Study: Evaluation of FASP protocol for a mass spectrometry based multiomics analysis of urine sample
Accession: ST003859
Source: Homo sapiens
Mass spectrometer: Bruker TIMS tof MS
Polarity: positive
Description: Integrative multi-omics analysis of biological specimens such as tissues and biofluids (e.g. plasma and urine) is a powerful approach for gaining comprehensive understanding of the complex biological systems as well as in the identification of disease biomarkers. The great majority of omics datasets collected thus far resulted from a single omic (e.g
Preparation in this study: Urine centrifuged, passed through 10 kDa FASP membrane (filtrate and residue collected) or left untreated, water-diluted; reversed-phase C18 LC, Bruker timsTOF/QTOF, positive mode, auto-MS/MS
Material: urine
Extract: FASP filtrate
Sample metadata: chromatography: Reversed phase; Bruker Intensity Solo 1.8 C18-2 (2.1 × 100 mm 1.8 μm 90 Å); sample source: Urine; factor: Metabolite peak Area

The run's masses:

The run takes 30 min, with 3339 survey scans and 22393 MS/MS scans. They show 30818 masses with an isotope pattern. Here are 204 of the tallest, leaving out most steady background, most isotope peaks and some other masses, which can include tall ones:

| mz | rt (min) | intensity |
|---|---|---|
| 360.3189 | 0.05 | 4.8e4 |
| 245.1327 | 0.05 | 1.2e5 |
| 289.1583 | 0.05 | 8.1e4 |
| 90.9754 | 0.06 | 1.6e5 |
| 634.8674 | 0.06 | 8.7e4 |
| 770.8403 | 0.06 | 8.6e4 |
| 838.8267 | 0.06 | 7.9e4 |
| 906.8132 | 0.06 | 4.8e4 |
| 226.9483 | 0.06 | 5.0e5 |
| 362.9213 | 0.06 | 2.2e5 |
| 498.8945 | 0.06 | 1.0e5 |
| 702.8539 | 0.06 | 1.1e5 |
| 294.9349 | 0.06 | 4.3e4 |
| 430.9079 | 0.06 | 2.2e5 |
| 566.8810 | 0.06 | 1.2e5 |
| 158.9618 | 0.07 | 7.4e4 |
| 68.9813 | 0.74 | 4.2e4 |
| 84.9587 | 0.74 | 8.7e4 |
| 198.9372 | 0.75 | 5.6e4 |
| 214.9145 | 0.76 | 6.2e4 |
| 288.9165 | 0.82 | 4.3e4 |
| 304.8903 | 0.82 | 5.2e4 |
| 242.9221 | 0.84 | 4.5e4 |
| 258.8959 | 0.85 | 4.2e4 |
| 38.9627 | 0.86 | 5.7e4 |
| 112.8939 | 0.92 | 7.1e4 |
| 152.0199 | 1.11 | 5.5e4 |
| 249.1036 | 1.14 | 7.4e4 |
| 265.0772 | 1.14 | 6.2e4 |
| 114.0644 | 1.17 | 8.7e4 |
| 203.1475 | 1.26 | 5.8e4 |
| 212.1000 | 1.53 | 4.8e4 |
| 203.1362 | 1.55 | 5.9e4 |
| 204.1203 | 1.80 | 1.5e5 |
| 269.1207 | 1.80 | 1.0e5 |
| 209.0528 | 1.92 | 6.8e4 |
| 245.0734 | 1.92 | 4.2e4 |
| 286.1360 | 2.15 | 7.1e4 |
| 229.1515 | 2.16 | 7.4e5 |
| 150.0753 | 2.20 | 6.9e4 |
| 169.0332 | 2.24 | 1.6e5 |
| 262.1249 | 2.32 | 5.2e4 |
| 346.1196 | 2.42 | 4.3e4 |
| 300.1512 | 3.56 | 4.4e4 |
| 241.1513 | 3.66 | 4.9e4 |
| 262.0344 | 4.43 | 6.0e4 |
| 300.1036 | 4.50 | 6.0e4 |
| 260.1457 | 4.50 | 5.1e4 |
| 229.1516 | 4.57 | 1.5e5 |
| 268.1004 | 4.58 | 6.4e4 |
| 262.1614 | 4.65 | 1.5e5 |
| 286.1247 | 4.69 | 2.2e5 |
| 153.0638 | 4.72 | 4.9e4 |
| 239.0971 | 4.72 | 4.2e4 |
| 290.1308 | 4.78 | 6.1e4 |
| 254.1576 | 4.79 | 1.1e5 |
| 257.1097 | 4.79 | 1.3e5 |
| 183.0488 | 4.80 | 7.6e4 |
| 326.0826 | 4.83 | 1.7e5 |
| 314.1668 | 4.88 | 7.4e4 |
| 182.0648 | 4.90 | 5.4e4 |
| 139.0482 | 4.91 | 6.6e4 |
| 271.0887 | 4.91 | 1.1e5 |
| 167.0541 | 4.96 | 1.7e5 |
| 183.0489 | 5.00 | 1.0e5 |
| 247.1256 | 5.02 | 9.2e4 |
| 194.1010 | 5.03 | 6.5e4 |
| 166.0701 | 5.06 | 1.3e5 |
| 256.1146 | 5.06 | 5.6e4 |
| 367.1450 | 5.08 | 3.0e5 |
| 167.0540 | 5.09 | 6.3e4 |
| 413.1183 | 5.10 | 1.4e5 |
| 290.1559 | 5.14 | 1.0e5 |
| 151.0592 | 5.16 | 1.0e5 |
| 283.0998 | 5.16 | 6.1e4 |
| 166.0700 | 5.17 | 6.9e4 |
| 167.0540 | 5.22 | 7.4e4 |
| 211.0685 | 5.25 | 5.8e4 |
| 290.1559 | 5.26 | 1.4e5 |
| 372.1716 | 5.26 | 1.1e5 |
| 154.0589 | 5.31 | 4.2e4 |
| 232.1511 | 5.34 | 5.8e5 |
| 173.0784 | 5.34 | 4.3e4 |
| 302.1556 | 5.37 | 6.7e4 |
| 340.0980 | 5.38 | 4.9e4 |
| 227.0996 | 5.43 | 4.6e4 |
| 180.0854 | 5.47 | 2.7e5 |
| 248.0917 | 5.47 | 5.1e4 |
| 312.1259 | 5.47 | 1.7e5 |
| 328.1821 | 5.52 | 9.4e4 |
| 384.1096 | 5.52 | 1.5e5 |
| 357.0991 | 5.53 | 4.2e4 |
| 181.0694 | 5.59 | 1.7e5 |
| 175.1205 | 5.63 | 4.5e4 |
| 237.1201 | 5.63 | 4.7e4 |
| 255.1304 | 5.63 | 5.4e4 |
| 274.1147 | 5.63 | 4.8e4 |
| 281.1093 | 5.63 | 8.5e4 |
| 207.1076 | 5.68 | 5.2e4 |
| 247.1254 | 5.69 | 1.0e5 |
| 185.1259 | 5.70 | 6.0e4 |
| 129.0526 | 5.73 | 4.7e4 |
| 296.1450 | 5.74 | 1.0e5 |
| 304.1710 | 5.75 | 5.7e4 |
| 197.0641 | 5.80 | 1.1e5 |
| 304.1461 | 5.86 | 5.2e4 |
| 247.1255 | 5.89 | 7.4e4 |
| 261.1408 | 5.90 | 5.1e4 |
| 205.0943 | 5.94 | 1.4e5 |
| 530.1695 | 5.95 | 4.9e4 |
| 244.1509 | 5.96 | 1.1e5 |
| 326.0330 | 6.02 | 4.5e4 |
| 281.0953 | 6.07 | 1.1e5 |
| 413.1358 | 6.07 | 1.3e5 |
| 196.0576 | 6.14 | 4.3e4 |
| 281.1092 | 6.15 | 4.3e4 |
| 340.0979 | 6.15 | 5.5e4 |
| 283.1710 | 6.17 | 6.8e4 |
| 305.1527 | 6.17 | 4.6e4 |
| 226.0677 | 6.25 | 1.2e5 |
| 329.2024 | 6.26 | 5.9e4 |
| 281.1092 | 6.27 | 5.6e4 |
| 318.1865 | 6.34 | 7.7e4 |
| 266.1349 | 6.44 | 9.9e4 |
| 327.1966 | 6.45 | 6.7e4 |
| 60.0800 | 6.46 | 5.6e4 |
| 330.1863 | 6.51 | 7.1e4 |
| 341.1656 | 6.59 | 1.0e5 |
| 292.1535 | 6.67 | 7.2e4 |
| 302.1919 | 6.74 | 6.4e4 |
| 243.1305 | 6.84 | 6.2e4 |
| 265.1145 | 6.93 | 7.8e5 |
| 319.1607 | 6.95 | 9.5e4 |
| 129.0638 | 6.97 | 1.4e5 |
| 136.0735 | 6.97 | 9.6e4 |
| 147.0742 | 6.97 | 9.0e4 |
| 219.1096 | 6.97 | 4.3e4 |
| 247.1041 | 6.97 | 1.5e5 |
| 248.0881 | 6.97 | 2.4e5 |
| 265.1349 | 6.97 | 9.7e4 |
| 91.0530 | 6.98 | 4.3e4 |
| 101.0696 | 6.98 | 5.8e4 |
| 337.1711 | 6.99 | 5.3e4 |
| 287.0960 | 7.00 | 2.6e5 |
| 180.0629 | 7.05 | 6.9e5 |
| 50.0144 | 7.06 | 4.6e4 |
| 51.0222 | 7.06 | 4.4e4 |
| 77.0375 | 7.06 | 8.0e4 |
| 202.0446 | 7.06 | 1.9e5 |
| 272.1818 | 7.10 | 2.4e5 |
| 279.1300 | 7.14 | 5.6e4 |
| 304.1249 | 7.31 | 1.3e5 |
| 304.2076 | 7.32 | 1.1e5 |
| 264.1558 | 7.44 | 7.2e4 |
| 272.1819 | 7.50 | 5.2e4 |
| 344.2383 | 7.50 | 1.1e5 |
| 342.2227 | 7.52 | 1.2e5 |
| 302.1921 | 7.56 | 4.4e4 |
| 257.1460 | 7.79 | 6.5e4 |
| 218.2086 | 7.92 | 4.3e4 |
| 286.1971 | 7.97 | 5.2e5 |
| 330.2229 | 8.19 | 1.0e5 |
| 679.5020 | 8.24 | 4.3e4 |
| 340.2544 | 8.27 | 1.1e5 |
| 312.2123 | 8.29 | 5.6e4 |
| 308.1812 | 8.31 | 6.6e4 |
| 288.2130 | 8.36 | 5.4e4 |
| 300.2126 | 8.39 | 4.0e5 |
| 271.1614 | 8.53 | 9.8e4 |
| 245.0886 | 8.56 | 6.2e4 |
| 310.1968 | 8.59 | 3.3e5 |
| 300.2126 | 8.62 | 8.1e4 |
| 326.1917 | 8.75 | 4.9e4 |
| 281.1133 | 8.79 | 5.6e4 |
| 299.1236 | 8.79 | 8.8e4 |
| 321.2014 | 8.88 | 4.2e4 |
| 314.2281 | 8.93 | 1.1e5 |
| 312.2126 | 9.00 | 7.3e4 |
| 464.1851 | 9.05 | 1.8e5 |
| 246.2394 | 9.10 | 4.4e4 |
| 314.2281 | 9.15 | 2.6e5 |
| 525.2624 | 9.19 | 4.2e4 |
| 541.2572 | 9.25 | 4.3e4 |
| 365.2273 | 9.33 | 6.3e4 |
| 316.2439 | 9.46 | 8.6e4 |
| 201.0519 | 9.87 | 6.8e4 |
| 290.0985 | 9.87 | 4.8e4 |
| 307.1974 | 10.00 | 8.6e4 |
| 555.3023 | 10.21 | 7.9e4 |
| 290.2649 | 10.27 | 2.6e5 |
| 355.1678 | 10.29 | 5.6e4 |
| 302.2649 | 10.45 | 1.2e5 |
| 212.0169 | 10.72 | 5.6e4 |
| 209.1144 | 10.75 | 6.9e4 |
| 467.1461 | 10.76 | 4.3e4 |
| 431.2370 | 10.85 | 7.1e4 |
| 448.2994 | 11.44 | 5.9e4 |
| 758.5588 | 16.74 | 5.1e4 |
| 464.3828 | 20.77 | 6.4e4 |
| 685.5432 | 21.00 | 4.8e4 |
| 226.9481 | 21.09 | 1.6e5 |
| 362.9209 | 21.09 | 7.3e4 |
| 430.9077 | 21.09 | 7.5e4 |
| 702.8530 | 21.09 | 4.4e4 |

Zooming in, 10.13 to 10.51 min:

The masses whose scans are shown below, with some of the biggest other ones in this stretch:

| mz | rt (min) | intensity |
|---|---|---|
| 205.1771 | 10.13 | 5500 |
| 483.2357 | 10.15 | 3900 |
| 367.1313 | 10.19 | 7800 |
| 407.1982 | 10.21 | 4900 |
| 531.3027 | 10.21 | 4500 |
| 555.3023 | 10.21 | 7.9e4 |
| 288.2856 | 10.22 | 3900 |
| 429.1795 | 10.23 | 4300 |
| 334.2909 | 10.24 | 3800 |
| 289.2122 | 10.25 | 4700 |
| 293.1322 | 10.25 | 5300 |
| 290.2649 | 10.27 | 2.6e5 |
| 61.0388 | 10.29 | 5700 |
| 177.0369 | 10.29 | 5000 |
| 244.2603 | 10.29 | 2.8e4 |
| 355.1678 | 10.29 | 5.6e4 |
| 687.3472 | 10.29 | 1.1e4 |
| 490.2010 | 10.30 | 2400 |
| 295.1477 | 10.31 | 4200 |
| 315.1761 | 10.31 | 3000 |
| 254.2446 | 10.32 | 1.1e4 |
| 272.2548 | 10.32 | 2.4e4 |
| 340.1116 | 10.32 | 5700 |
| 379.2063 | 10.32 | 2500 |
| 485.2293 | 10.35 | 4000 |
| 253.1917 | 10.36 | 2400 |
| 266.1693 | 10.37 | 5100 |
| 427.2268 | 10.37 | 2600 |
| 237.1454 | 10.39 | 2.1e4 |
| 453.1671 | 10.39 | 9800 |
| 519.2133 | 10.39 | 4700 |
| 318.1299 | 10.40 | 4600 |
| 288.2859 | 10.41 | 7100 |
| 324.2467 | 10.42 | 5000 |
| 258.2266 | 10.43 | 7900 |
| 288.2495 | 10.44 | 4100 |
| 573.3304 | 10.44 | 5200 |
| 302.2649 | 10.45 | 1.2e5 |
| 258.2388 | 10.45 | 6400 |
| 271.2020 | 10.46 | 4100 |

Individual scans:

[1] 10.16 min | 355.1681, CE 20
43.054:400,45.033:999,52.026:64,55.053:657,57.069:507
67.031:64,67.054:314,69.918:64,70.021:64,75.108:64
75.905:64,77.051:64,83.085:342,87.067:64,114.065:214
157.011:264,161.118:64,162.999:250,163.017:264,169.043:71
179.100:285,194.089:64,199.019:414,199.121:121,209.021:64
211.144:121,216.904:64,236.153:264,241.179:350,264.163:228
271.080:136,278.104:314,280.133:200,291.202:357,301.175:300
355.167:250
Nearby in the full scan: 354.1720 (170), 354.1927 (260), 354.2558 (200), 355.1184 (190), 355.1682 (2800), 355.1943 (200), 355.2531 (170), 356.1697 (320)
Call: Tentative composition C16H28NaO7+. A better scan would help confirm this. Estimated probability 0.80.
Candidates for C16H28O7 [M+Na]+, with the chance of each: CC1CCC(C(C)C)C(OC2OC(C(=O)O)C(O)C(O)C2O)C1 (0.15); other (0.85)

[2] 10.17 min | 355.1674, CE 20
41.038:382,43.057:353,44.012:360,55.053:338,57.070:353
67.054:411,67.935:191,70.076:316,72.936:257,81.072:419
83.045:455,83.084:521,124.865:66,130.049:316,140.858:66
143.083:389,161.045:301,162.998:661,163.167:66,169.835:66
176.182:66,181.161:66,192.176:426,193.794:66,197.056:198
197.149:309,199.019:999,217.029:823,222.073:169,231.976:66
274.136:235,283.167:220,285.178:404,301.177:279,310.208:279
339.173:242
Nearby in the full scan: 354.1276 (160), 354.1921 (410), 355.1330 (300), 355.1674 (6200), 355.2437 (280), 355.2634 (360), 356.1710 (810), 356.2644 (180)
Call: Tentative composition C16H28NaO7+. A better scan would help confirm this. Estimated probability 0.80.
Candidates for C16H28O7 [M+Na]+, with the chance of each: CC1CCC(C(C)C)C(OC2OC(C(=O)O)C(O)C(O)C2O)C1 (0.15); other (0.85)

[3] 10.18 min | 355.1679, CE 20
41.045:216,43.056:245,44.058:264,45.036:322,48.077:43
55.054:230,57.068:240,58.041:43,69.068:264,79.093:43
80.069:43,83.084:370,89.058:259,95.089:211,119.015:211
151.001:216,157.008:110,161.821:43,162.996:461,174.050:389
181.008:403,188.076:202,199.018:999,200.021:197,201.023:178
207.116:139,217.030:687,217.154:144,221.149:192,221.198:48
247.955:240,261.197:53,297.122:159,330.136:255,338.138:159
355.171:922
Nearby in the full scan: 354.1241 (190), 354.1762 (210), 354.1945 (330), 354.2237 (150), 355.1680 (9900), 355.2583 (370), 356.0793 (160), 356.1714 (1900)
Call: Tentative composition C16H28NaO7+. A better scan would help confirm this. Estimated probability 0.80.
Candidates for C16H28O7 [M+Na]+, with the chance of each: CC1CCC(C(C)C)C(OC2OC(C(=O)O)C(O)C(O)C2O)C1 (0.15); other (0.85)

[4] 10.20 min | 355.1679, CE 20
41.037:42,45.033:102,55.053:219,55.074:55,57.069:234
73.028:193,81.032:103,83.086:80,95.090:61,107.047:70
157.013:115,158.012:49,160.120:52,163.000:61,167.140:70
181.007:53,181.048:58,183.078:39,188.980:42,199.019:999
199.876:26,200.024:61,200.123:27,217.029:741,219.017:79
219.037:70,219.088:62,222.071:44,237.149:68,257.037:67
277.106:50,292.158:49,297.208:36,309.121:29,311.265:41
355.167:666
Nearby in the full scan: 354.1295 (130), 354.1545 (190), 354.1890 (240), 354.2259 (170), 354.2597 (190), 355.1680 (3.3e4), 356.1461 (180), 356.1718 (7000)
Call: Tentative composition C16H28NaO7+. A better scan would help confirm this. Estimated probability 0.79.
Candidates for C16H28O7 [M+Na]+, with the chance of each: CC1CCC(C(C)C)C(OC2OC(C(=O)O)C(O)C(O)C2O)C1 (0.15); other (0.85)

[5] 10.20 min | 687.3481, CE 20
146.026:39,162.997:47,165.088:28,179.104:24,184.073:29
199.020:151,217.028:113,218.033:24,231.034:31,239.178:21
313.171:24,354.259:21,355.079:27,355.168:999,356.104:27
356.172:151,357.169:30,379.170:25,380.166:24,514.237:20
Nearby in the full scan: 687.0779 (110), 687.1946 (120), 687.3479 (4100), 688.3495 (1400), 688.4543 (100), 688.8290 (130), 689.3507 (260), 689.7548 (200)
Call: Tentative composition C32H56NaO14+. Estimated probability 0.86.

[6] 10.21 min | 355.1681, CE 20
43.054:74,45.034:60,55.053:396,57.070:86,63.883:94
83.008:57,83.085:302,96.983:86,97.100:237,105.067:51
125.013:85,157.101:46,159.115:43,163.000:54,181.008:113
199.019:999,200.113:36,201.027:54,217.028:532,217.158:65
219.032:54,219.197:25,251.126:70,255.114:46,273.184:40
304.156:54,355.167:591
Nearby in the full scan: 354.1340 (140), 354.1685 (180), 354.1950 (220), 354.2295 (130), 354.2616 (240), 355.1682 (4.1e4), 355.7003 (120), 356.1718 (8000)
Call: Tentative composition C16H28NaO7+. A better scan would help confirm this. Estimated probability 0.80.
Candidates for C16H28O7 [M+Na]+, with the chance of each: CC1CCC(C(C)C)C(OC2OC(C(=O)O)C(O)C(O)C2O)C1 (0.15); other (0.85)

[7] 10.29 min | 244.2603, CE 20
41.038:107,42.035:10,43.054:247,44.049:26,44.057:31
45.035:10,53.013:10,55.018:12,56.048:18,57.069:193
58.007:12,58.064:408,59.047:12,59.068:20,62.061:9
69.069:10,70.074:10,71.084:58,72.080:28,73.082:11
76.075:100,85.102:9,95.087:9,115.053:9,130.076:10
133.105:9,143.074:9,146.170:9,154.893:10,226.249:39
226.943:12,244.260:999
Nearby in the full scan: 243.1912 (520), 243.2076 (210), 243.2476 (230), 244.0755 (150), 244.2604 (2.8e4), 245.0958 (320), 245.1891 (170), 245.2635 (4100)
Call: Ion C15H34NO+, likely [M+H]+ of C15H33NO; structure open. A better scan would help confirm this. Estimated probability 0.86.
Candidates for C15H33NO [M+H]+, with the chance of each: 2-[dodecyl(methyl)amino]ethanol, CCCCCCCCCCCCN(C)CCO (0.15); other (0.85)

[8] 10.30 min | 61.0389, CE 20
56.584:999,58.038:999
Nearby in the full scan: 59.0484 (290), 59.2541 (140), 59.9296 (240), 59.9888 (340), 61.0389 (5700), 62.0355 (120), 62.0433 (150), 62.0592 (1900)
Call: Tentative composition CH5N2O+. A better scan would help confirm this. Some main peaks are unassigned, so the spectrum may be mixed.

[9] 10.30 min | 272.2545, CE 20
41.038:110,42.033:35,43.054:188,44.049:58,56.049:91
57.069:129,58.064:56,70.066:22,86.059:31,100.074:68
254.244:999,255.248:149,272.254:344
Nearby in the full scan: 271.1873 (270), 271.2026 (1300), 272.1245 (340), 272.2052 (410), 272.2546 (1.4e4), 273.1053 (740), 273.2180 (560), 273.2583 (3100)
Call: Losses from the precursor: H2O to 254.244. Tentative composition C16H34NO2+. Estimated probability 0.53.

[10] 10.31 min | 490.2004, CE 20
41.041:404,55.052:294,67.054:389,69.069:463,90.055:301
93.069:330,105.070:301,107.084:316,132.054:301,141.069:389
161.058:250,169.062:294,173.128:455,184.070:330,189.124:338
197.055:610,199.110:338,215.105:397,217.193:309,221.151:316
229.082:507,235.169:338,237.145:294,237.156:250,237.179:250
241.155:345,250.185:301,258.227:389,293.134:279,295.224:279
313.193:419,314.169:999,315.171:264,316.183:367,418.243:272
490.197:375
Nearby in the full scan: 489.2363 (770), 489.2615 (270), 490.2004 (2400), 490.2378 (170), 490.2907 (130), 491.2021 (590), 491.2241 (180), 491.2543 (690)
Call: Losses from the precursor: C6H8O6 to 314.169. By mass alone: 90.055 C3H8NO2+, 69.069 C5H9+. Ranked ion formulas (unconfirmed): C20H32N3O11+ 0.12.

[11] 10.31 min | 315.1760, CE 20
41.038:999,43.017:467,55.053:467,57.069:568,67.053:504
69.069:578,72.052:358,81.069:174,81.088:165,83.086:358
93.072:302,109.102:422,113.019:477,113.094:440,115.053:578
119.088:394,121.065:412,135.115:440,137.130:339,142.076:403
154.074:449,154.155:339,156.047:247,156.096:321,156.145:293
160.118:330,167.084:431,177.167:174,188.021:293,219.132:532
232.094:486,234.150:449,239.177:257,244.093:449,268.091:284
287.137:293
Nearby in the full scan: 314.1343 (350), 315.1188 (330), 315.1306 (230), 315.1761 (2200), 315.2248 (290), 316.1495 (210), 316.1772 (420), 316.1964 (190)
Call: Losses from the precursor: C6H12O6 to 135.115. By mass alone: 69.069 C5H9+, 57.069 C4H9+, 55.053 C4H7+, 43.017 C2H3O+, 41.038 C3H5+.

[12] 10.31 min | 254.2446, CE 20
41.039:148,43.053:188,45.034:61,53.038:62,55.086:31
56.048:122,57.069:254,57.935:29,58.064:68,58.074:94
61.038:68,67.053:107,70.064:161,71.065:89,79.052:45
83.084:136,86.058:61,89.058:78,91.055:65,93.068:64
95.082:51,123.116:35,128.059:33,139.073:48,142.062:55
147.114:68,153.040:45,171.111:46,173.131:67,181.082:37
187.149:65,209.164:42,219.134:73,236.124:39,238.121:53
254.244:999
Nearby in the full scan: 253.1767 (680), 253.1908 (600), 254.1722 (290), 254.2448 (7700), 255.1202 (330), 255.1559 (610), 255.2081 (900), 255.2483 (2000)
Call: Elutes with scan 9, whose fragments include this mass, so it may be a piece formed before the scan. From this scan alone: Fragment formulas: 57.069 C4H9+, 43.053 C3H7+. Tentative composition C16H32NO+. Estimated probability 0.60.

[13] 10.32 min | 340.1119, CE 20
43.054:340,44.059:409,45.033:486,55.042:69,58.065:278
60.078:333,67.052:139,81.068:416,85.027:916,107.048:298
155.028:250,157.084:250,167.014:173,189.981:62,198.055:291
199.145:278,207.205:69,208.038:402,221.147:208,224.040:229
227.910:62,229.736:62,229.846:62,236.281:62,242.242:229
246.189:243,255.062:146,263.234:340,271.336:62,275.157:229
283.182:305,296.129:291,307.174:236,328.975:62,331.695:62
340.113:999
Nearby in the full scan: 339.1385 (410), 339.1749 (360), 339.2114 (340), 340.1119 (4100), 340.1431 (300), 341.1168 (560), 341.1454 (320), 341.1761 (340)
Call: Ion formula C17H19NNaO5+; adduct and structure open. This ion alone may not settle the call. Estimated probability 0.93.

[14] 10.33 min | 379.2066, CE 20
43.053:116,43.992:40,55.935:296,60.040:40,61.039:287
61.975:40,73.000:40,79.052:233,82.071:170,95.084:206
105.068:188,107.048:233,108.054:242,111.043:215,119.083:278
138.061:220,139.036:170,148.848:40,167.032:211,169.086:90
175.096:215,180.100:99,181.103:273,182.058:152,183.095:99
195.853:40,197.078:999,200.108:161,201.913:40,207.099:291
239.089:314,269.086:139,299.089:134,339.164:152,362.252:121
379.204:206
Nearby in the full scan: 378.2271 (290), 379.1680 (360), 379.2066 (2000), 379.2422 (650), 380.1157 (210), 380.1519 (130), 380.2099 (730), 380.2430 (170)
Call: [M+H]+ of C21H30O6; best candidate, uncertain: CCCCCCCCCC(=CC1=C(C)C(=O)C(OC)=C(OC)C1=O)C(=O)O. A better scan would help confirm this. Estimated probability 0.58.
Candidates for C21H30O6 [M+H]+, with the chance of each: CCCCCCCCCC(=CC1=C(C)C(=O)C(OC)=C(OC)C1=O)C(=O)O (0.58); other (0.42)

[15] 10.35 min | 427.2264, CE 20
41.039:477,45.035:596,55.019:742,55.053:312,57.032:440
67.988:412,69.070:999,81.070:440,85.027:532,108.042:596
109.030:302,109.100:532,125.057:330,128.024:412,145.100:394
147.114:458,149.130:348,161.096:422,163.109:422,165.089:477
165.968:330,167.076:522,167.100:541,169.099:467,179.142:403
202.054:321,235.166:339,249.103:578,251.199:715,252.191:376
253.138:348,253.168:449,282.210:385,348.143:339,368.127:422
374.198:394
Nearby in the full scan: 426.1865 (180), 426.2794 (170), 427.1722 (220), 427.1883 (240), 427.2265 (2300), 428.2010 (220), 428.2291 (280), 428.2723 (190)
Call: Losses from the precursor: C6H8O6 to 251.199. Tentative composition C22H35O8+. A better scan would help confirm this. Estimated probability 0.88.

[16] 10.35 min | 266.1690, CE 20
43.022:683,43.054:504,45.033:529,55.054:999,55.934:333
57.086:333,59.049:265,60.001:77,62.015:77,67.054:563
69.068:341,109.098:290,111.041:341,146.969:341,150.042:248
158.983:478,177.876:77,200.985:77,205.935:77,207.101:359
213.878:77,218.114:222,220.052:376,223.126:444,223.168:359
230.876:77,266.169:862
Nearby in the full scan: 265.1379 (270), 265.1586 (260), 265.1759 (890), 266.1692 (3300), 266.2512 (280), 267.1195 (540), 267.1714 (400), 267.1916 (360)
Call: By mass alone: 59.049 C3H7O+, 55.054 C4H7+, 45.033 C2H5O+, 43.054 C3H7+.

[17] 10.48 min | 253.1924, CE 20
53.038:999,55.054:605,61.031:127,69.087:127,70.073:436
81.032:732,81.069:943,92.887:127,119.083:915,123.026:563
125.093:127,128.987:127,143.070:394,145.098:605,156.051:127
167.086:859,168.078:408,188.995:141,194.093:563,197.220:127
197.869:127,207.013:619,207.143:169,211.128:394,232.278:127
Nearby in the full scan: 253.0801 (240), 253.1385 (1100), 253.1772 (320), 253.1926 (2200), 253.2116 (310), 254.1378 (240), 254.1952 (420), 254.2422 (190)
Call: By mass alone: 55.054 C4H7+. Ranked ion formulas (unconfirmed): C19H25+ 0.40.

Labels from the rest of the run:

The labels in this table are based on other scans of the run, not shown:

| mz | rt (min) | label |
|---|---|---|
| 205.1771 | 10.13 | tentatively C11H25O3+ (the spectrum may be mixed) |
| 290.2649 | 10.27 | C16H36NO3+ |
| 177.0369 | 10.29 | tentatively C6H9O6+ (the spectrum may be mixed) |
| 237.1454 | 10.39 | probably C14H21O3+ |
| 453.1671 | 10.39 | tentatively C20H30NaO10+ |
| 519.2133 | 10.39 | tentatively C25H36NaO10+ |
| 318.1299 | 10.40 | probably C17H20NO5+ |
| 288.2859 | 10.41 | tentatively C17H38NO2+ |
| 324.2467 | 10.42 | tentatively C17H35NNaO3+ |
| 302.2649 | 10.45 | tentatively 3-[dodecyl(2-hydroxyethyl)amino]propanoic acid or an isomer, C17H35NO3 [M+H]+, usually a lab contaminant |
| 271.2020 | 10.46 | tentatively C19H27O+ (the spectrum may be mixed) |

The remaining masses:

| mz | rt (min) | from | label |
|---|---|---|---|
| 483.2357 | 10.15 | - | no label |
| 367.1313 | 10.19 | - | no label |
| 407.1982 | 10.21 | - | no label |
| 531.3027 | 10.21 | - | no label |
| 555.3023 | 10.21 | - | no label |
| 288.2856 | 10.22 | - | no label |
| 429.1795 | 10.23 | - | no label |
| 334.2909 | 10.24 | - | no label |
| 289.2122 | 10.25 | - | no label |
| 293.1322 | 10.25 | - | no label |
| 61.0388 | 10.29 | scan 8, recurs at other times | tentatively CH5N2O+ (the spectrum may be mixed) (perhaps background, or a peak's tail) |
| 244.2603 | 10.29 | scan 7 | probably C15H33NO [M+H]+ |
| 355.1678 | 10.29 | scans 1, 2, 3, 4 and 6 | tentatively C16H28NaO7+ |
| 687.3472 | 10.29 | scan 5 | tentatively C32H56NaO14+ |
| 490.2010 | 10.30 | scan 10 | no label |
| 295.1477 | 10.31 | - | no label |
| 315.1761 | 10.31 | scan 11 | no label |
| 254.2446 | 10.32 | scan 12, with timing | C16H32NO+, probably an in-source fragment of the molecule that gives 272.2548 (tentatively C16H34NO2+) |
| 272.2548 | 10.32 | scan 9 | tentatively C16H34NO2+ |
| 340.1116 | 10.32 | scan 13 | probably C17H19NNaO5+ |
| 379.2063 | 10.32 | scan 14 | tentatively CCCCCCCCCC(=CC1=C(C)C(=O)C(OC)=C(OC)C1=O)C(=O)O, C21H30O6 [M+H]+ |
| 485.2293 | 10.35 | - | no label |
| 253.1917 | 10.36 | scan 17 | no label |
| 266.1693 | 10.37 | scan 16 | no label |
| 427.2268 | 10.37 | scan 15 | tentatively C22H35O8+ |
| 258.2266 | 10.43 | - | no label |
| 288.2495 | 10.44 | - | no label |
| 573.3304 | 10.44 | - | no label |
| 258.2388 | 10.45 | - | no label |